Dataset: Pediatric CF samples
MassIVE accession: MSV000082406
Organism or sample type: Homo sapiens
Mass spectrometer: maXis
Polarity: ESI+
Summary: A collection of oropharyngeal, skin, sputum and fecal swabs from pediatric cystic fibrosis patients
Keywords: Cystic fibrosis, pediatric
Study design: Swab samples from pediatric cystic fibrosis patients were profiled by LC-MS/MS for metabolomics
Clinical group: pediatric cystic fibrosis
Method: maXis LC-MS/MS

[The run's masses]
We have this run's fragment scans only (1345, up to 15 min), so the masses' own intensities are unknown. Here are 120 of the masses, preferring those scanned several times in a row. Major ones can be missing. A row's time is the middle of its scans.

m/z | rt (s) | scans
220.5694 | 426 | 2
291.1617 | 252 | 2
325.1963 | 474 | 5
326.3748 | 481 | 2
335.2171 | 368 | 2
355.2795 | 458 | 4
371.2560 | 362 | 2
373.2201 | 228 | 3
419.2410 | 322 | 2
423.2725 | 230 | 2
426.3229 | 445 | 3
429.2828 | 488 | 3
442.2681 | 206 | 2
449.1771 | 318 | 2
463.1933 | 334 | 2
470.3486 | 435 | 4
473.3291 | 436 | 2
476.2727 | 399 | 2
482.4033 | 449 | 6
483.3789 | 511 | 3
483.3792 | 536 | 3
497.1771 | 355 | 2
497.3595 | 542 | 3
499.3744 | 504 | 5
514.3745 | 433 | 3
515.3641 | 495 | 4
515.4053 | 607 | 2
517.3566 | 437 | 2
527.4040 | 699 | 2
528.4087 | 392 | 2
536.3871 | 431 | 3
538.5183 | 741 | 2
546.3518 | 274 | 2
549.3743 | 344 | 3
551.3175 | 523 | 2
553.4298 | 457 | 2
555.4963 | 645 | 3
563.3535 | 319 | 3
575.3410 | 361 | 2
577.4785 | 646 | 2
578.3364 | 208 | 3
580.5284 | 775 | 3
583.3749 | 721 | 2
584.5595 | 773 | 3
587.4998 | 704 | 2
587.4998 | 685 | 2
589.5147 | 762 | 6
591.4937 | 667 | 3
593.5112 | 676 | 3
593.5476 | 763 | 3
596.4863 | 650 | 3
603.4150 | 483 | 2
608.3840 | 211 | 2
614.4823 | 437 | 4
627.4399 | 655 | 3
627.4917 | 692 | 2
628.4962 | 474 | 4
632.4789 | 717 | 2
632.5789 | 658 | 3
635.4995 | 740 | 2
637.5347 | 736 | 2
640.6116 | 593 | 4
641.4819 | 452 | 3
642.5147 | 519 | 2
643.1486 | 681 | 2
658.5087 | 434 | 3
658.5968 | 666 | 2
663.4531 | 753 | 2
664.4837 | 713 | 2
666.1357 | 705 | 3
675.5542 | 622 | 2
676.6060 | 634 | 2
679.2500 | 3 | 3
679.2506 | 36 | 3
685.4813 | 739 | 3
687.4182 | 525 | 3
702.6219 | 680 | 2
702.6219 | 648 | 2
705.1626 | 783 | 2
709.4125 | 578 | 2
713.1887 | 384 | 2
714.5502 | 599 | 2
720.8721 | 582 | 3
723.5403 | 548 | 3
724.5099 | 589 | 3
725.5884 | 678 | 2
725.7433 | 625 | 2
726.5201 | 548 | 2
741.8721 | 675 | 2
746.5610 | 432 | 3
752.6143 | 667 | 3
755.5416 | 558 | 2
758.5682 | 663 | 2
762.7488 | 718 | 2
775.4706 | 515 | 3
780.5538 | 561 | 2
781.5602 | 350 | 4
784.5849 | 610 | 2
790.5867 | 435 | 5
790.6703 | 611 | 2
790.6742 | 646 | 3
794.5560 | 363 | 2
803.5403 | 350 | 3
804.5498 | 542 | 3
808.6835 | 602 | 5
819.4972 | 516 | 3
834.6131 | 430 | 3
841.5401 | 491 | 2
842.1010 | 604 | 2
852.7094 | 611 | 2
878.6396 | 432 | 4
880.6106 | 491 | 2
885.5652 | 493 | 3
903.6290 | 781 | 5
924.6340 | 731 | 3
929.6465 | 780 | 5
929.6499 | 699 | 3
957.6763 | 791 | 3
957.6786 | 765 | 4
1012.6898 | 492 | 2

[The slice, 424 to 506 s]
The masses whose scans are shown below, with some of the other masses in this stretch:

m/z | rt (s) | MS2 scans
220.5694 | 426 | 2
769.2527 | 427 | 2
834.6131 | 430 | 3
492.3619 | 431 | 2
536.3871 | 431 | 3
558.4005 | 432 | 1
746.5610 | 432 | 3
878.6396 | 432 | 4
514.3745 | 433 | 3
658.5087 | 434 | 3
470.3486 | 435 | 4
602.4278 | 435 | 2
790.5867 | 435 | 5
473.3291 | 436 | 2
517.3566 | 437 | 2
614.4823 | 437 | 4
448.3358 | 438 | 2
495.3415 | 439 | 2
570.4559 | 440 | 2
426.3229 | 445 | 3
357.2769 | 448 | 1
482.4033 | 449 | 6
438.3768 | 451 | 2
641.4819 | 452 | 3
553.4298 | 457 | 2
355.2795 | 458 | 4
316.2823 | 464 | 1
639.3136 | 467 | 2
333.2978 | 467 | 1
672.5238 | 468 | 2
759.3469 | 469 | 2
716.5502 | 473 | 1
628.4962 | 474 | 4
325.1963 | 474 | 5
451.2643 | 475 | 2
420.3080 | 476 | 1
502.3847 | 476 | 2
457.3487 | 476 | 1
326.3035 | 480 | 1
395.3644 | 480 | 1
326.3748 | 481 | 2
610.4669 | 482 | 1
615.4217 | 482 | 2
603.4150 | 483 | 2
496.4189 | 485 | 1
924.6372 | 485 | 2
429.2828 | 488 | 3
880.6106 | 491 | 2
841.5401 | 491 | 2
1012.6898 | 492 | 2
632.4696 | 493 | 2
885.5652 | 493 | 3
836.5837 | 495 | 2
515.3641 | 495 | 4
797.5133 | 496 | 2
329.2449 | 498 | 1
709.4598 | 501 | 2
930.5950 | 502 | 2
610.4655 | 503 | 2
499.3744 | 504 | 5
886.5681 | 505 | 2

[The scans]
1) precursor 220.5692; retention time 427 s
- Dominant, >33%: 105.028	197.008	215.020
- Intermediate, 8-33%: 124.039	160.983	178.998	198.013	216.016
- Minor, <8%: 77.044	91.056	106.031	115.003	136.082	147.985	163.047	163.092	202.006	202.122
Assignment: No formula scored well. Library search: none.

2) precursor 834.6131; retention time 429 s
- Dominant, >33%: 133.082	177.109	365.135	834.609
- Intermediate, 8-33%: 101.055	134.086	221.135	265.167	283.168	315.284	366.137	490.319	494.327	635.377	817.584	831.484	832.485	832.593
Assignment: Ion formula probably C41H88NO15+. A better scan would help confirm this.

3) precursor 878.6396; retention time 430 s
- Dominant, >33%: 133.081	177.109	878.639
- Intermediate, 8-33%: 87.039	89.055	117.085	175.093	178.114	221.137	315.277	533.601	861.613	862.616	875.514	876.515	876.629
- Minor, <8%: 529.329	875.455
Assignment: Ion formula probably C43H92NO16+. Much of the strong signal is not assigned to this ion.

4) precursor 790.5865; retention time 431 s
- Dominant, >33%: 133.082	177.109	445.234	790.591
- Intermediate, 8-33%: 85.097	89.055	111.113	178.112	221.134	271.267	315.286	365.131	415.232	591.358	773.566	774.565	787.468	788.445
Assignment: Ion formula probably C39H84NO14+.

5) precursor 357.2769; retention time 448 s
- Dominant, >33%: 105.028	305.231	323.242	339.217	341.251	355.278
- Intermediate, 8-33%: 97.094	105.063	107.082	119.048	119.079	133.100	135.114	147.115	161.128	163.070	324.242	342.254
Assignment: Fragments with one fitting formula: 133.100 C10H13+. No formula scored well. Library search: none.

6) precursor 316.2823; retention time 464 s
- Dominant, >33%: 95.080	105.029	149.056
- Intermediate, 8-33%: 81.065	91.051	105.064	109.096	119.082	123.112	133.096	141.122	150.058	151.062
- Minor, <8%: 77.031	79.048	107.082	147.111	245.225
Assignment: Ion formula probably C18H38NO3+. A better scan would help confirm this. Much of the strong signal is not assigned to this ion.

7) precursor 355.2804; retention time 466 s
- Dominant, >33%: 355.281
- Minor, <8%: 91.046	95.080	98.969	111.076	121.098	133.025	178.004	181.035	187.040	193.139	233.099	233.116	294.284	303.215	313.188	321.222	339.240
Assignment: Ion formula probably C19H40NaO4+. Another ion of the same compound would help confirm this.

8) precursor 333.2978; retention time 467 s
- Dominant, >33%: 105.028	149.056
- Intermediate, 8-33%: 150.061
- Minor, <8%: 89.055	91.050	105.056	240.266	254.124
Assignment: Ion formula probably C19H41O4+. A better scan would help confirm this. Much of the strong signal is not assigned to this ion.

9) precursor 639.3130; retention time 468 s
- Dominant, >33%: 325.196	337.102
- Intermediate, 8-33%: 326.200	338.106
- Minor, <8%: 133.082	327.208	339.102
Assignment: Candidate ion formulas, none certain: C34H48NaO10+, score 0.15. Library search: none.

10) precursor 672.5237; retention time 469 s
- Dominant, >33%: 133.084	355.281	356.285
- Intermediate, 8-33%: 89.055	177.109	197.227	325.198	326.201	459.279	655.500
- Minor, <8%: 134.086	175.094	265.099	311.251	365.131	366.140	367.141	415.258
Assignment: Ion formula probably C34H74NO11+. A better scan would help confirm this. Much of the strong signal is not assigned to this ion.

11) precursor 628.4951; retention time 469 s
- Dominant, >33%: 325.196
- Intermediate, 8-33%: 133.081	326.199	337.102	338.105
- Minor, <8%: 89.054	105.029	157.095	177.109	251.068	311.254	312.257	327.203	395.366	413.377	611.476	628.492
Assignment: Ion formula probably C32H70NO10+.

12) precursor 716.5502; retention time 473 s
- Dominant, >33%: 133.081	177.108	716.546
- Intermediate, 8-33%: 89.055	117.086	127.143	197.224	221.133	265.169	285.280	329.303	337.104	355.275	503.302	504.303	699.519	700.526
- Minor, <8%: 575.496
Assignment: Ion formula probably C36H78NO12+. Much of the strong signal is not assigned to this ion.

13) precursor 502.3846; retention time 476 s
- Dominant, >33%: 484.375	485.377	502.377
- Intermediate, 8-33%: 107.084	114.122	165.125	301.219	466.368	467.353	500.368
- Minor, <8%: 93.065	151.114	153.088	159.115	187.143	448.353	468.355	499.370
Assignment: Ion formula probably C29H53NNaO4+.
Annotated peaks: m/z 153.088 C7H14NaO2+; m/z 165.125 C9H18NaO+; m/z 484.375 C29H51NNaO3+ loss of H2O

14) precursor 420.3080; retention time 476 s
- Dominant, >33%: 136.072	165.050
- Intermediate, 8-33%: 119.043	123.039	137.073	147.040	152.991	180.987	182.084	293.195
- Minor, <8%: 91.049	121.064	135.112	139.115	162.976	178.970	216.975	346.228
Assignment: Ion formula probably C25H42NO4+. Much of the strong signal is not assigned to this ion.

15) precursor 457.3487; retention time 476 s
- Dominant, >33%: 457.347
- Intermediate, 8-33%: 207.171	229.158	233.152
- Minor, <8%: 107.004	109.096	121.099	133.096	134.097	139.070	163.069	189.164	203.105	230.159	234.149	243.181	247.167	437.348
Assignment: Fragments with one fitting formula: 134.097 C9H12N+, 133.096 C5H13N2O2+. No formula scored well. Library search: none.

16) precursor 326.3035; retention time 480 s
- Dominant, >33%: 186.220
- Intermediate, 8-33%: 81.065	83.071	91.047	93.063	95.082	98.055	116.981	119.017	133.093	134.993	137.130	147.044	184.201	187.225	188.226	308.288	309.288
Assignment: Ion formula probably C20H40NO2+. Much of the strong signal is not assigned to this ion.

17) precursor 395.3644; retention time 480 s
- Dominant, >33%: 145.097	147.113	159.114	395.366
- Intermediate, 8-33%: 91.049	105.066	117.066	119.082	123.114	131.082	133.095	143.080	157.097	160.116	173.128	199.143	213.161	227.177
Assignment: Ion formula probably C29H47+. A better scan would help confirm this. Much of the strong signal is not assigned to this ion.

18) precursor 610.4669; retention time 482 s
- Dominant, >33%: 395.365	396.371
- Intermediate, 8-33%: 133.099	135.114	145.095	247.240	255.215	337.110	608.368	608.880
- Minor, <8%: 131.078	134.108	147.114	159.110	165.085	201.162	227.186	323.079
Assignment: Ion formula probably C35H64NO7+. A better scan would help confirm this. Much of the strong signal is not assigned to this ion.

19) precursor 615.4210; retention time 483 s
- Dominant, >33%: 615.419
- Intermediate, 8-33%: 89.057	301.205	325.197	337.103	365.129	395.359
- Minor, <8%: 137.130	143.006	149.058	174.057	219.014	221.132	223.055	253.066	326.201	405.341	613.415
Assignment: Ion formula probably C35H60NaO7+. A better scan would help confirm this.

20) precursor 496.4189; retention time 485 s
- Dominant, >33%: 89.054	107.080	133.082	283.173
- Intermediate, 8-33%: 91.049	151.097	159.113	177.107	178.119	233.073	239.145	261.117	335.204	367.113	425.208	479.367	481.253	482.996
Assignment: C26H58NO7+; most likely C26H54O7 as [M+NH4]+. No structure assigned. Much of the strong signal is not assigned to this ion.

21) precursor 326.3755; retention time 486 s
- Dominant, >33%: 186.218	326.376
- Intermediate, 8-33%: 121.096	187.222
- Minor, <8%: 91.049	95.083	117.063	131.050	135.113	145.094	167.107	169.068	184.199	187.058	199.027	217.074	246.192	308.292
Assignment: Ion formula C22H48N+; adduct and structure open. A better scan would help confirm this.

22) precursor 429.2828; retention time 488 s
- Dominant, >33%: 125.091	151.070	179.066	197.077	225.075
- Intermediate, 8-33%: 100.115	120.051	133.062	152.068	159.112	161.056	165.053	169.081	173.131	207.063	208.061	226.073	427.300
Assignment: Ion formula probably C23H41O7+. A better scan would help confirm this. Much of the strong signal is not assigned to this ion.

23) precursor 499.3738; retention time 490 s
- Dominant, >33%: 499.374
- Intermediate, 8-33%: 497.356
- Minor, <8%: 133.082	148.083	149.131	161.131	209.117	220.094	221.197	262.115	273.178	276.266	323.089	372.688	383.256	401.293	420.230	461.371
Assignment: Ion formula probably C30H52NaO4+.

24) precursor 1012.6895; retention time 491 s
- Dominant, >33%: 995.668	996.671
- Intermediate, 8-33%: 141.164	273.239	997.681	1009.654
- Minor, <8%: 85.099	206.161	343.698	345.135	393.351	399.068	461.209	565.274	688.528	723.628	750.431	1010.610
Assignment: Fragments with one fitting formula: 141.164 C10H21+. No formula scored well. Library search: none.

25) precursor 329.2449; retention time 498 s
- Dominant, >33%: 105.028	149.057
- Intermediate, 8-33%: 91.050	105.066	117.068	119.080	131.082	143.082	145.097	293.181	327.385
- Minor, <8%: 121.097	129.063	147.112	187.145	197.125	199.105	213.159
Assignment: Fragments with one fitting formula: 105.066 C3H9N2O2+. No formula scored well. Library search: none.

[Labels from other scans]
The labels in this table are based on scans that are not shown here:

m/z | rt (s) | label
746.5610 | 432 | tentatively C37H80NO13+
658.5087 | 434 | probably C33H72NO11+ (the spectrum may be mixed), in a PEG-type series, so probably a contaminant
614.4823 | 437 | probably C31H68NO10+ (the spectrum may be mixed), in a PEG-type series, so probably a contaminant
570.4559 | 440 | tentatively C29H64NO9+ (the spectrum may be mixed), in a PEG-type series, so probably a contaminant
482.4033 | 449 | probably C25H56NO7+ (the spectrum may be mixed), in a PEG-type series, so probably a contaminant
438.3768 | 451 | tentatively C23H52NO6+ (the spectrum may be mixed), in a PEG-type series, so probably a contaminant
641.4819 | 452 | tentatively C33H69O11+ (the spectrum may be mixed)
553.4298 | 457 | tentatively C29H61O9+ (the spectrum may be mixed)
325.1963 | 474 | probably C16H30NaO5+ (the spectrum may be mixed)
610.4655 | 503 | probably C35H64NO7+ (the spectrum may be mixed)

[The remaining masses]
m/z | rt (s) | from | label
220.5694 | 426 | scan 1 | unknown
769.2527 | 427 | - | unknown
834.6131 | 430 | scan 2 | tentatively C41H88NO15+
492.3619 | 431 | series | probably a PEG-type polymer or detergent, one of a series 44.026 Da apart in neutral mass
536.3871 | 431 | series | probably a PEG-type polymer or detergent, one of a series 44.026 Da apart in neutral mass
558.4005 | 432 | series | probably a PEG-type polymer or detergent, one of a series 44.026 Da apart in neutral mass
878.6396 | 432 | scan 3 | tentatively C43H92NO16+ (the spectrum may be mixed)
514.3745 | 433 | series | probably a PEG-type polymer or detergent, one of a series 44.026 Da apart in neutral mass
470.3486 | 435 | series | probably a PEG-type polymer or detergent, one of a series 44.026 Da apart in neutral mass
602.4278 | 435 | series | probably a PEG-type polymer or detergent, one of a series 44.026 Da apart in neutral mass
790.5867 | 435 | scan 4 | tentatively C39H84NO14+
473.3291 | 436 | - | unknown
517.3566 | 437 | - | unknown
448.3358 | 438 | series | probably a PEG-type polymer or detergent, one of a series 44.026 Da apart in neutral mass
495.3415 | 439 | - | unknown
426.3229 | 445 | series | probably a PEG-type polymer or detergent, one of a series 44.026 Da apart in neutral mass
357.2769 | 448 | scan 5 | unknown
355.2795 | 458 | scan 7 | tentatively C19H40NaO4+
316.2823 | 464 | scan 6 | tentatively C18H38NO3+ (the spectrum may be mixed)
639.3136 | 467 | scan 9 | unknown
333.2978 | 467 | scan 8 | tentatively C19H41O4+ (the spectrum may be mixed)
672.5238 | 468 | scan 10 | tentatively C34H74NO11+ (the spectrum may be mixed)
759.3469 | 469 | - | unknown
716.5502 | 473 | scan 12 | tentatively C36H78NO12+ (the spectrum may be mixed)
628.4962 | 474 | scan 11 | tentatively C32H70NO10+
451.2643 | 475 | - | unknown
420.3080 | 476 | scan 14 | tentatively C25H42NO4+ (the spectrum may be mixed)
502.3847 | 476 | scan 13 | tentatively C29H53NNaO4+
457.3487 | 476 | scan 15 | unknown
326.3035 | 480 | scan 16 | tentatively C20H40NO2+ (the spectrum may be mixed)
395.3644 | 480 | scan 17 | tentatively C29H47+ (the spectrum may be mixed)
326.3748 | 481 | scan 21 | probably C22H48N+
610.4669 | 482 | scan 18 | tentatively C35H64NO7+ (the spectrum may be mixed)
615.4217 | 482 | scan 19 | tentatively C35H60NaO7+
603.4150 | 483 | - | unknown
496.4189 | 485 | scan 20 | probably C26H54O7 [M+NH4]+ (the spectrum may be mixed)
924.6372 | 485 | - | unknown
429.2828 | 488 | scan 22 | tentatively C23H41O7+ (the spectrum may be mixed)
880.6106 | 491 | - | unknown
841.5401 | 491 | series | probably a PEG-type polymer or detergent, one of a series 44.026 Da apart in neutral mass
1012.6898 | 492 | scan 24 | unknown
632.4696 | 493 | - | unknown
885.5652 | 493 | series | probably a PEG-type polymer or detergent, one of a series 44.026 Da apart in neutral mass
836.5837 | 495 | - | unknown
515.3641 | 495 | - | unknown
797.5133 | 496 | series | probably a PEG-type polymer or detergent, one of a series 44.026 Da apart in neutral mass
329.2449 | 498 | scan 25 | unknown
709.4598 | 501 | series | probably a PEG-type polymer or detergent, one of a series 44.026 Da apart in neutral mass
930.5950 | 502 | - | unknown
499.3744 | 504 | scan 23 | tentatively C30H52NaO4+
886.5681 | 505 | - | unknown